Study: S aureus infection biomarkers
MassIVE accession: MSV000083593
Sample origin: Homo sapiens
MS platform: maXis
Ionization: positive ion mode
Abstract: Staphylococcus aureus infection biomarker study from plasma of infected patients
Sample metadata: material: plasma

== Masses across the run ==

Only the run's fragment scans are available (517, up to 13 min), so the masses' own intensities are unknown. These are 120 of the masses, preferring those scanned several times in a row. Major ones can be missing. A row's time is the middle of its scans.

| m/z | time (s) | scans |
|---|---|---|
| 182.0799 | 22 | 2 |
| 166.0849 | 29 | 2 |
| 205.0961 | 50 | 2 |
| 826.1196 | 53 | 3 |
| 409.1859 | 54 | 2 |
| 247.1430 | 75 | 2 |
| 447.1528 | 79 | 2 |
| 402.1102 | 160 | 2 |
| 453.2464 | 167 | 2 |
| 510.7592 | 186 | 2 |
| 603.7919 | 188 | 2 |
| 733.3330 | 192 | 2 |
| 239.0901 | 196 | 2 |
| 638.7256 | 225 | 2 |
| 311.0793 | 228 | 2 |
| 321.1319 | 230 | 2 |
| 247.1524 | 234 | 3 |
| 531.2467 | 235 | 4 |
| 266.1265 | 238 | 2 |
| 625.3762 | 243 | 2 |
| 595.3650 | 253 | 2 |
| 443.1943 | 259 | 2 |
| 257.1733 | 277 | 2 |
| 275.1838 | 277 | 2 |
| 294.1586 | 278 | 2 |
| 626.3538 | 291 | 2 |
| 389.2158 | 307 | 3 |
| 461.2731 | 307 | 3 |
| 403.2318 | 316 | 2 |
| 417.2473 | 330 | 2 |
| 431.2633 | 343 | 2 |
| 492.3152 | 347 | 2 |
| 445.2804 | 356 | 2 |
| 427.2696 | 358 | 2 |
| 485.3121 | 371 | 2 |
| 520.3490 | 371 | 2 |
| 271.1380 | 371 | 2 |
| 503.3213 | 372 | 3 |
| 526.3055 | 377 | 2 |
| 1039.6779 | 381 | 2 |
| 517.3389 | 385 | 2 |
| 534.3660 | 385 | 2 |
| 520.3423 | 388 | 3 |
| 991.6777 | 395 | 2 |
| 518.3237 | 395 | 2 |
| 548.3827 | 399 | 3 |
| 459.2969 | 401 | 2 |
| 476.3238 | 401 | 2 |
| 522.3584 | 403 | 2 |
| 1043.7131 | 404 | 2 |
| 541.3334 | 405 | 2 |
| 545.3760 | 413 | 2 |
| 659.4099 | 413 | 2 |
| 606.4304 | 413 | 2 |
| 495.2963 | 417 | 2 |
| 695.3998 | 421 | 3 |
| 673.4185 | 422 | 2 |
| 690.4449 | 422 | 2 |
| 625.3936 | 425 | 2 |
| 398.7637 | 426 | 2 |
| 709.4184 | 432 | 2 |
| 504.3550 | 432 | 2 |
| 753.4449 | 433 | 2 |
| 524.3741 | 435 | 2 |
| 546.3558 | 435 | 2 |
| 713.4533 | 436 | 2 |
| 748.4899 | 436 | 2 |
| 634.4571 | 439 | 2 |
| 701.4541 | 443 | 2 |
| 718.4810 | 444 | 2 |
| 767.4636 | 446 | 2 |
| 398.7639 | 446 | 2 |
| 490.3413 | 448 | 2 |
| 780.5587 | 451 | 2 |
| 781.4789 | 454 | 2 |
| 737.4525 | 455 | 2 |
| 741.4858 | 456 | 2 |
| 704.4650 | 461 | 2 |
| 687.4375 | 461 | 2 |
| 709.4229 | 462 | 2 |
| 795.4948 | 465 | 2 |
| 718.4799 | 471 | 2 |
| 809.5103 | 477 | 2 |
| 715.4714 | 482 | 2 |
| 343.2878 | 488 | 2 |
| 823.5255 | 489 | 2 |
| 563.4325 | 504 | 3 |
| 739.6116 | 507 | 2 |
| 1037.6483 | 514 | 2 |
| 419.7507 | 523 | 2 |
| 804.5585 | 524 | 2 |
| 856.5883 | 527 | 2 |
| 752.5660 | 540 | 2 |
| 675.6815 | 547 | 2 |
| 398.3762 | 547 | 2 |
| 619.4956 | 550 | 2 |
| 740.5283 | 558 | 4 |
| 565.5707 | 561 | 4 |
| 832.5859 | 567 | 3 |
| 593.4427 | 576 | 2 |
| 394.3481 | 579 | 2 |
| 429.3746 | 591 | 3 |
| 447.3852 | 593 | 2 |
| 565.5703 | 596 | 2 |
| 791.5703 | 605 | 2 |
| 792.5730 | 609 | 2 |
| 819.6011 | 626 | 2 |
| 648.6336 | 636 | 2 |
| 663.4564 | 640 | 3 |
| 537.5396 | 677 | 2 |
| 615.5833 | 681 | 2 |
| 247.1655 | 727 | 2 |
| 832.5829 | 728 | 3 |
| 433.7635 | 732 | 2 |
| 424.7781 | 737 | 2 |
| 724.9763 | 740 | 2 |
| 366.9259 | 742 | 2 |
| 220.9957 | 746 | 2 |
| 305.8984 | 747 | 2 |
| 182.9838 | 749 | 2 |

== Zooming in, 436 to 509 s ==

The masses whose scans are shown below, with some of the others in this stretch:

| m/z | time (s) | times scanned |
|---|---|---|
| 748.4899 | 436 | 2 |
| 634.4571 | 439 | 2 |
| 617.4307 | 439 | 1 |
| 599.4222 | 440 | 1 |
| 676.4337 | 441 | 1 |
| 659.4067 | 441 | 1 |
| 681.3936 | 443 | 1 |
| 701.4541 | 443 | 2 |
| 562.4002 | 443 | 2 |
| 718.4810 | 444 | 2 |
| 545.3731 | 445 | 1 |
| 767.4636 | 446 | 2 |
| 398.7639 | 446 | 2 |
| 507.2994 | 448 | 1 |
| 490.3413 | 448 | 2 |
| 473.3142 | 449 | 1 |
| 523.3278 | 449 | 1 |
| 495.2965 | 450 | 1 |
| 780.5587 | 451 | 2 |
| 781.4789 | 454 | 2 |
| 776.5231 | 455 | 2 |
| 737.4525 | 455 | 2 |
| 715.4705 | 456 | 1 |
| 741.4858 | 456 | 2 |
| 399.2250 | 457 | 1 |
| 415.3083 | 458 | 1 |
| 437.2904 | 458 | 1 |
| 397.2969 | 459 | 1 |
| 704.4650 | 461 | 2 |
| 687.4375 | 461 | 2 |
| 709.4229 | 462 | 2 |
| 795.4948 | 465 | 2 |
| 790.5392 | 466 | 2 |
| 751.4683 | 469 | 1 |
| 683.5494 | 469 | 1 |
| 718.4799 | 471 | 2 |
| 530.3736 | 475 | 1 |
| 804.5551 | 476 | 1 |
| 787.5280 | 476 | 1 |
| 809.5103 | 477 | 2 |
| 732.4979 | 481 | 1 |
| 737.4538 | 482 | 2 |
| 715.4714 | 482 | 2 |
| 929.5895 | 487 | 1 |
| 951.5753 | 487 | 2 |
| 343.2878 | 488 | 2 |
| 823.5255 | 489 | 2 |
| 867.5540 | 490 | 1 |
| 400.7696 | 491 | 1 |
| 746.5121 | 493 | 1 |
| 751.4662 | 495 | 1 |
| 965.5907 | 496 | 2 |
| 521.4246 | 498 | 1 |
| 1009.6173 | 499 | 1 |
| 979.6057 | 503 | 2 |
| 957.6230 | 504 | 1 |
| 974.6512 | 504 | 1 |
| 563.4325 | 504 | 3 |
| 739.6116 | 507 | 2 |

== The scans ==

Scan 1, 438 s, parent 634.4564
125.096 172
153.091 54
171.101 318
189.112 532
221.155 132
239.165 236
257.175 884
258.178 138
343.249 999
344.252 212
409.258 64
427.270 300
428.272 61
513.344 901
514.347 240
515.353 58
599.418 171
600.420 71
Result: Tentative composition C33H64NO10+.
Peak formulas, by exact mass: 125.096 C8H13O+ | 153.091 C9H13O2+ | 171.101 C9H15O3+ | 189.112 C9H17O4+ | 221.155 C14H21O2+ | 239.165 C14H23O3+ | 257.175 C14H25O4+ | 599.418 C33H59O9+ loss of H2O + NH3

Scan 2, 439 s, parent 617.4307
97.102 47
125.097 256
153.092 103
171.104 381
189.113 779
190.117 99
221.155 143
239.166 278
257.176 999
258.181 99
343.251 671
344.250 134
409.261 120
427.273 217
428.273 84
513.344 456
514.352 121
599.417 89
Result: C33H61O10+; most likely C33H60O10 as [M+H]+. No structure assigned.
Peak formulas, by exact mass: 97.102 C7H13+ | 125.097 C8H13O+ | 153.092 C9H13O2+ | 189.113 C9H17O4+ | 221.155 C14H21O2+ | 239.166 C14H23O3+ | 257.176 C14H25O4+ | 513.344 C28H49O8+ loss of C5H12O2 | 599.417 C33H59O9+ loss of H2O
Possible structures for C33H60O10 [M+H]+ (probability): CC(C)(CO)COC(=O)CCCCCCCC(=O)OCC(C)(C)COC(=O)CCCCCCCC(=O)OCC(C)(C)CO (in silico), p=0.10 | not listed, p=0.90

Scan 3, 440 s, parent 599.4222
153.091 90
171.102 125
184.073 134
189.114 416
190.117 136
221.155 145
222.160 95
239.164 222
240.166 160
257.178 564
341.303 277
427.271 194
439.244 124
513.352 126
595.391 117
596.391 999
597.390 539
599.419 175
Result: Elutes with scan 2, and the two masses fit one molecule, C33H60O10, as [M+H]+ there and [M+H-H2O]+ here. That would make the ion C33H59O9+.

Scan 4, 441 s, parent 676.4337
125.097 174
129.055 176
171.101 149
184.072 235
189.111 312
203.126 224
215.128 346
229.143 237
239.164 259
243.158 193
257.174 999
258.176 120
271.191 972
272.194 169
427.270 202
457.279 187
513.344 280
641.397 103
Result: Losses from the precursor: H2O + NH3 to 641.397. Small ions: 125.097 C8H13O+.

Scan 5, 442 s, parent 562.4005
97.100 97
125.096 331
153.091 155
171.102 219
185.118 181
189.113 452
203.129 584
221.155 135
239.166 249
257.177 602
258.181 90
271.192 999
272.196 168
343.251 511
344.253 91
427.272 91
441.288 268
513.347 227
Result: The ion is C29H56NO9+.
Peak formulas, by exact mass: 97.100 C7H13+ | 125.096 C8H13O+ | 153.091 C9H13O2+ | 171.102 C9H15O3+ | 189.113 C9H17O4+ | 203.129 C10H19O4+ | 221.155 C14H21O2+

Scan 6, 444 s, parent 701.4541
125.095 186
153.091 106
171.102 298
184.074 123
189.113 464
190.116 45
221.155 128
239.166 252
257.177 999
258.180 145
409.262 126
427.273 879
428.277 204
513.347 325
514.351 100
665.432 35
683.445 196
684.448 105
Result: Ranked ion formulas (unconfirmed): C43H61N2O6+, score 0.15.

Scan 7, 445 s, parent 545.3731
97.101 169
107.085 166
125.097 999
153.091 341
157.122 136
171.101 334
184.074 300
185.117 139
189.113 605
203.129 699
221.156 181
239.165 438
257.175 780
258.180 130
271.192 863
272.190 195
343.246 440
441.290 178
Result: Small ions: 125.097 C8H13O+, 97.101 C7H13+.

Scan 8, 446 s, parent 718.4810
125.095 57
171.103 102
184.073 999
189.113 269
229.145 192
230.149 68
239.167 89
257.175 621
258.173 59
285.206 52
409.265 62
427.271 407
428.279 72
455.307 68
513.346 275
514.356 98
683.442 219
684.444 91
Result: The ion is best explained as C41H69NO7P+.
Peak formulas, by exact mass: 125.095 C8H13O+ | 257.175 C14H25O4+ | 285.206 C16H29O4+ | 513.346 C32H50O3P+ | 683.442 C41H64O6P+ loss of H2O + NH3

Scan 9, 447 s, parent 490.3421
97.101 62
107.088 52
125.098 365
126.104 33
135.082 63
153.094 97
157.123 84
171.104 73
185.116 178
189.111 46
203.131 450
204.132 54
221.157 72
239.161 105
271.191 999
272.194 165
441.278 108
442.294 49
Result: The ion is C25H48NO8+.
Peak formulas, by exact mass: 97.101 C7H13+ | 135.082 C9H11O+ | 157.123 C9H17O2+ | 185.116 C10H17O3+ | 189.111 C9H17O4+ | 239.161 C14H23O3+ | 271.191 C15H27O4+ | 441.278 C24H41O7+

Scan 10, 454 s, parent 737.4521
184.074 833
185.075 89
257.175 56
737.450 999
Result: Not annotated.

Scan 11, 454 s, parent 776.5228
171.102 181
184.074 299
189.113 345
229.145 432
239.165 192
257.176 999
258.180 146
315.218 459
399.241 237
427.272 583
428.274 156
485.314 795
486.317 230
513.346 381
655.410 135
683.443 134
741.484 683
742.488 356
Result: Tentative composition C40H74NO13+.
Peak formulas, by exact mass: 171.102 C9H15O3+ | 189.113 C9H17O4+ | 239.165 C14H23O3+ | 427.272 C23H39O7+ | 485.314 C26H45O8+

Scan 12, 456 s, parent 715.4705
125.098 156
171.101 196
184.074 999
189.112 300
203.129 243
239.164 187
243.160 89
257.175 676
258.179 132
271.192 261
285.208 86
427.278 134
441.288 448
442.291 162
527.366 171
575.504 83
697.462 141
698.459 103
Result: Ranked ion formulas (unconfirmed): C44H63N2O6+, score 0.14.

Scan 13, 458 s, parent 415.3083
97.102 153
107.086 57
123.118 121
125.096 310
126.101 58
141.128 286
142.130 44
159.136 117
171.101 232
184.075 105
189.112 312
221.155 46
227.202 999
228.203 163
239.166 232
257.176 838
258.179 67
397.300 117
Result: C23H43O6+; most likely C23H42O6 as [M+H]+. No structure assigned. Class: Fatty Acyls.
Peak formulas, by exact mass: 97.102 C7H13+ | 107.086 C8H11+ | 123.118 C9H15+ | 125.096 C8H13O+ | 141.128 C9H17O+ | 159.136 C9H19O2+ | 171.101 C9H15O3+ | 189.112 C9H17O4+ | 257.176 C14H25O4+ loss of C9H18O2
Possible structures for C23H42O6 [M+H]+ (probability): CCCCCCCCC(=O)OCC(C)(C)COC(=O)CCCCCCCC(=O)O (in silico), p=0.15 | CC(CC(=O)OCC(C)(C)COC(=O)CC(C)CC(C)(C)C(=O)O)CC(C)(C)C (in silico), p=0.05 | not listed, p=0.80

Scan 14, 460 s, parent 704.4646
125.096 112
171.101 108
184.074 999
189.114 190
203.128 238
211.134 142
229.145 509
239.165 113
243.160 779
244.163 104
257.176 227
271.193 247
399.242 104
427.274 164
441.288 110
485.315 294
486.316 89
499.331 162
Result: ether phosphatidylcholine; PC O-32:8; C40H66NO7P; [M+H]+. Only the total of carbons and double bonds is known.
Peak formulas, by exact mass: 125.096 C8H13O+ | 171.101 C9H15O3+ | 203.128 C10H19O4+ | 485.315 C30H46O3P+ | 499.331 C31H48O3P+

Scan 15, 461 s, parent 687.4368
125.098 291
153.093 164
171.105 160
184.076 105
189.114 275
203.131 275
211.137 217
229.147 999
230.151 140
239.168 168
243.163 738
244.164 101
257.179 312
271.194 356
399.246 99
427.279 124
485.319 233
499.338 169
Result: Ranked ion formulas (unconfirmed): C42H59N2O6+, score 0.12.

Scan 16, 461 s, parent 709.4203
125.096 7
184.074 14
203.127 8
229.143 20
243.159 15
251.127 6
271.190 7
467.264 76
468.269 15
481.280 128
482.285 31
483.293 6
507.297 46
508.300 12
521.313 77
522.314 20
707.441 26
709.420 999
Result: Not annotated.

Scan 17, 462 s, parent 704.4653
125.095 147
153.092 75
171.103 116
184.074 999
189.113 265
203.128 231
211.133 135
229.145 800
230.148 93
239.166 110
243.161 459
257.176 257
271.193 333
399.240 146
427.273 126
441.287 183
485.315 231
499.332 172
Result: ether phosphatidylcholine; PC O-32:8; C40H66NO7P; [M+H]+.
Peak formulas, by exact mass: 125.095 C8H13O+ | 153.092 C9H13O2+ | 189.113 C9H17O4+ | 203.128 C10H19O4+ | 211.133 C12H19O3+ | 485.315 C30H46O3P+ | 499.332 C31H48O3P+

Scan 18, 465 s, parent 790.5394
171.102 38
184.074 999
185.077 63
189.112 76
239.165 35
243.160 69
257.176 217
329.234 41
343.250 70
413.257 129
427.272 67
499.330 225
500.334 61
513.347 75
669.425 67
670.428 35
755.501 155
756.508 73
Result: Precursor ion composition C45H77NO8P+; no structure assigned.
Peak formulas, by exact mass: 189.112 C9H17O4+ | 755.501 C45H72O7P+ loss of H2O + NH3

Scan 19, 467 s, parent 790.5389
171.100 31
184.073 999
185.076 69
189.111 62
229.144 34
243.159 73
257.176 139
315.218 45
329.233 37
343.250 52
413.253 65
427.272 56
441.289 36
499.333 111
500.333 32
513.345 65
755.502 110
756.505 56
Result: Level 4: C45H77NO8P+.
Peak formulas, by exact mass: 189.111 C9H17O4+ | 243.159 C13H23O4+ | 257.176 C14H25O4+ | 755.502 C45H72O7P+ loss of H2O + NH3

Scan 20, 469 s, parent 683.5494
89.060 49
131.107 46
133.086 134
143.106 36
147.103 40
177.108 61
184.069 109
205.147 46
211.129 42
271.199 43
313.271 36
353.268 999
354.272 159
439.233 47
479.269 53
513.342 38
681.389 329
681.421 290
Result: Tentative composition C38H76NaO8+. This scan alone may not settle the call.
Peak formulas, by exact mass: 131.107 C7H15O2+ | 211.129 C10H20NaO3+

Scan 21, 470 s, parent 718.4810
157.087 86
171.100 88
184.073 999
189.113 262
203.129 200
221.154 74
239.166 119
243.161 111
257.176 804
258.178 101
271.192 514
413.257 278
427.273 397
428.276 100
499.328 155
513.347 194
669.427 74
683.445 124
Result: Precursor ion composition C41H69NO7P+; no structure assigned.
Peak formulas, by exact mass: 157.087 C8H13O3+ | 171.100 C9H15O3+ | 189.113 C9H17O4+ | 221.154 C14H21O2+ | 499.328 C31H48O3P+ | 513.347 C32H50O3P+ | 669.427 C40H62O6P+ | 683.445 C41H64O6P+ loss of H2O + NH3

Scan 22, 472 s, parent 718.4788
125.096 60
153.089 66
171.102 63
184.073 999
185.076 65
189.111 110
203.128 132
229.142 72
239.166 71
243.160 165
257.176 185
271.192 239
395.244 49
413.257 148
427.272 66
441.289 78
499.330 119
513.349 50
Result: The ion is best explained as C41H69NO7P+.
Peak formulas, by exact mass: 125.096 C8H13O+ | 153.089 C9H13O2+ | 171.102 C9H15O3+ | 189.111 C9H17O4+ | 203.128 C10H19O4+ | 229.142 C12H21O4+ | 499.330 C31H48O3P+ | 513.349 C32H50O3P+

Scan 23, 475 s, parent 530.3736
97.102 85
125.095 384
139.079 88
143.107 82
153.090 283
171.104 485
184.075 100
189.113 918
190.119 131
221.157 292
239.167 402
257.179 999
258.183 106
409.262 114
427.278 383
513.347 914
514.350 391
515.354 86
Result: Tentative composition C28H52NO8+.
Peak formulas, by exact mass: 97.102 C7H13+ | 125.095 C8H13O+ | 143.107 C8H15O2+ | 153.090 C9H13O2+ | 189.113 C9H17O4+ | 427.278 C27H39O4+

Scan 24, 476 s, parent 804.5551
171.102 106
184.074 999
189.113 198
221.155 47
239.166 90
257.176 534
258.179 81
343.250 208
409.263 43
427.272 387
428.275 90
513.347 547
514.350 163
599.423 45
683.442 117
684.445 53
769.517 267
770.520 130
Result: Lipid: PC 38:7 (C46H78NO8P, [M+H]+). Sum composition; the individual chains are not resolved.
Peak formulas, by exact mass: 171.102 C9H15O3+ | 189.113 C9H17O4+ | 221.155 C14H21O2+ | 769.517 C46H74O7P+ loss of H2O + NH3

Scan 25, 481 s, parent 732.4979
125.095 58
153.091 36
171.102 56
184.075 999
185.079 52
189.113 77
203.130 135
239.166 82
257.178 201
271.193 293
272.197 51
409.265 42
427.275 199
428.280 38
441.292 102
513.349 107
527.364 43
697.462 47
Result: Level 3: PC O-34:8 | C42H70NO7P | [M+H]+. Sum composition; the individual chains are not resolved.
Peak formulas, by exact mass: 125.095 C8H13O+ | 171.102 C9H15O3+ | 189.113 C9H17O4+ | 527.364 C33H52O3P+ | 697.462 C42H66O6P+ loss of H2O + NH3

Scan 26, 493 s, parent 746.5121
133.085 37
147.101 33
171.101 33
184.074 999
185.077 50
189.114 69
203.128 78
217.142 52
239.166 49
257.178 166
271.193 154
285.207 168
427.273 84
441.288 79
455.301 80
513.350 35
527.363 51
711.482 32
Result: Precursor ion composition C43H73NO7P+; no structure assigned.
Peak formulas, by exact mass: 203.128 C10H19O4+ | 217.142 C11H21O4+ | 527.363 C33H52O3P+

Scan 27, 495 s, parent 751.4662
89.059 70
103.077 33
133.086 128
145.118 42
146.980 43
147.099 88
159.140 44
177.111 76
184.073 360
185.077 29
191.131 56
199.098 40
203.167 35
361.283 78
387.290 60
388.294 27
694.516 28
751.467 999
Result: Small ions: 89.059 C4H9O2+. Possible markers: 89.059 (polyethylene glycol unit).

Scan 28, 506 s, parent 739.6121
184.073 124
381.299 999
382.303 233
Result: The ion is C42H84NaO8+.

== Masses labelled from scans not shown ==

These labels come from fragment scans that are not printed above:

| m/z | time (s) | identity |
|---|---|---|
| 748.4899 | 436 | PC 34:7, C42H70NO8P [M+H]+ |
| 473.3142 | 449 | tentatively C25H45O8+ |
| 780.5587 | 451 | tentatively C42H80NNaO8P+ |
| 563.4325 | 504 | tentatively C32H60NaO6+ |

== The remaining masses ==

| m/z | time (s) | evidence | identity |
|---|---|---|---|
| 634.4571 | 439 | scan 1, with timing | probably [M+NH4]+ of the molecule that gives 617.4307 (C33H60O10) |
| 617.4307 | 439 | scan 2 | probably C33H60O10 [M+H]+ |
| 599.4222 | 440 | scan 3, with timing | probably [M+H-H2O]+ of the molecule that gives 617.4307 (C33H60O10) |
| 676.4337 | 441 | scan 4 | not assigned |
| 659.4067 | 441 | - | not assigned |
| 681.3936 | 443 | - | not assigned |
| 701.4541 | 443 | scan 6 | not assigned |
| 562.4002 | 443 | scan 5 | C29H56NO9+ |
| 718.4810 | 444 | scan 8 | C41H69NO7P+ |
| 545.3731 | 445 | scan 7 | not assigned |
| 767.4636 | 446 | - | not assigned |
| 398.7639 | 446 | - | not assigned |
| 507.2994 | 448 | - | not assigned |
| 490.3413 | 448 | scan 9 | C25H48NO8+ |
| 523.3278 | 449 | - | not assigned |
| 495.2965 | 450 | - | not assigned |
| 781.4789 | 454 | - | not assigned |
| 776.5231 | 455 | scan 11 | tentatively C40H74NO13+ |
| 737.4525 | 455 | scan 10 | not assigned |
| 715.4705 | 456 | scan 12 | not assigned |
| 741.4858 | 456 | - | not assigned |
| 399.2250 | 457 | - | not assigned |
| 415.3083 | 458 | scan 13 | probably C23H42O6 [M+H]+ |
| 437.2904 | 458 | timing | probably [M+Na]+ of the molecule that gives 415.3083 (C23H42O6) |
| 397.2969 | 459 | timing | probably [M+H-H2O]+ of the molecule that gives 415.3083 (C23H42O6) |
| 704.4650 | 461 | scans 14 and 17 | PC O-32:8, C40H66NO7P [M+H]+ |
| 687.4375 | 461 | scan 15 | not assigned |
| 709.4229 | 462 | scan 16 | not assigned |
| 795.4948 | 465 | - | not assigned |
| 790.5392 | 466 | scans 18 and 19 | C45H77NO8P+ |
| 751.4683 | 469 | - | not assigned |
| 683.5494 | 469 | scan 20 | tentatively C38H76NaO8+ |
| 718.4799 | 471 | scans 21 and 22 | C41H69NO7P+ |
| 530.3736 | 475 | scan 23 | tentatively C28H52NO8+ |
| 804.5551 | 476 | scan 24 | PC 38:7, C46H78NO8P [M+H]+ |
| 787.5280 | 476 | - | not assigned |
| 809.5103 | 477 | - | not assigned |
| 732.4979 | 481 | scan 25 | PC O-34:8, C42H70NO7P [M+H]+ |
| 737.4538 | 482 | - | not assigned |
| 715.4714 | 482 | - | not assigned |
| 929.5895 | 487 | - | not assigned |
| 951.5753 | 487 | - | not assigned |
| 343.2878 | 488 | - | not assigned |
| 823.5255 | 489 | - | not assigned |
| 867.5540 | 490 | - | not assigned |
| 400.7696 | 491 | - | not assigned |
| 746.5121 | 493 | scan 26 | C43H73NO7P+ |
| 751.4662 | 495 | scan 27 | not assigned |
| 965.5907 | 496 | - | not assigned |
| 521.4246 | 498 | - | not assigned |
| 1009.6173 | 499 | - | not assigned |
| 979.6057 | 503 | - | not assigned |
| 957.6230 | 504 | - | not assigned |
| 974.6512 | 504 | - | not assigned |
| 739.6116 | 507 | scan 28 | C42H84NaO8+ |

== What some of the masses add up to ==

- At 439 s, 3 masses probably come from one molecule, C33H60O10: 617.4307 [M+H]+, 634.4571 [M+NH4]+ and 599.4222 [M+H-H2O]+.
- At 458 s, 3 masses probably come from one molecule, C23H42O6: 415.3083 [M+H]+, 437.2904 [M+Na]+ and 397.2969 [M+H-H2O]+.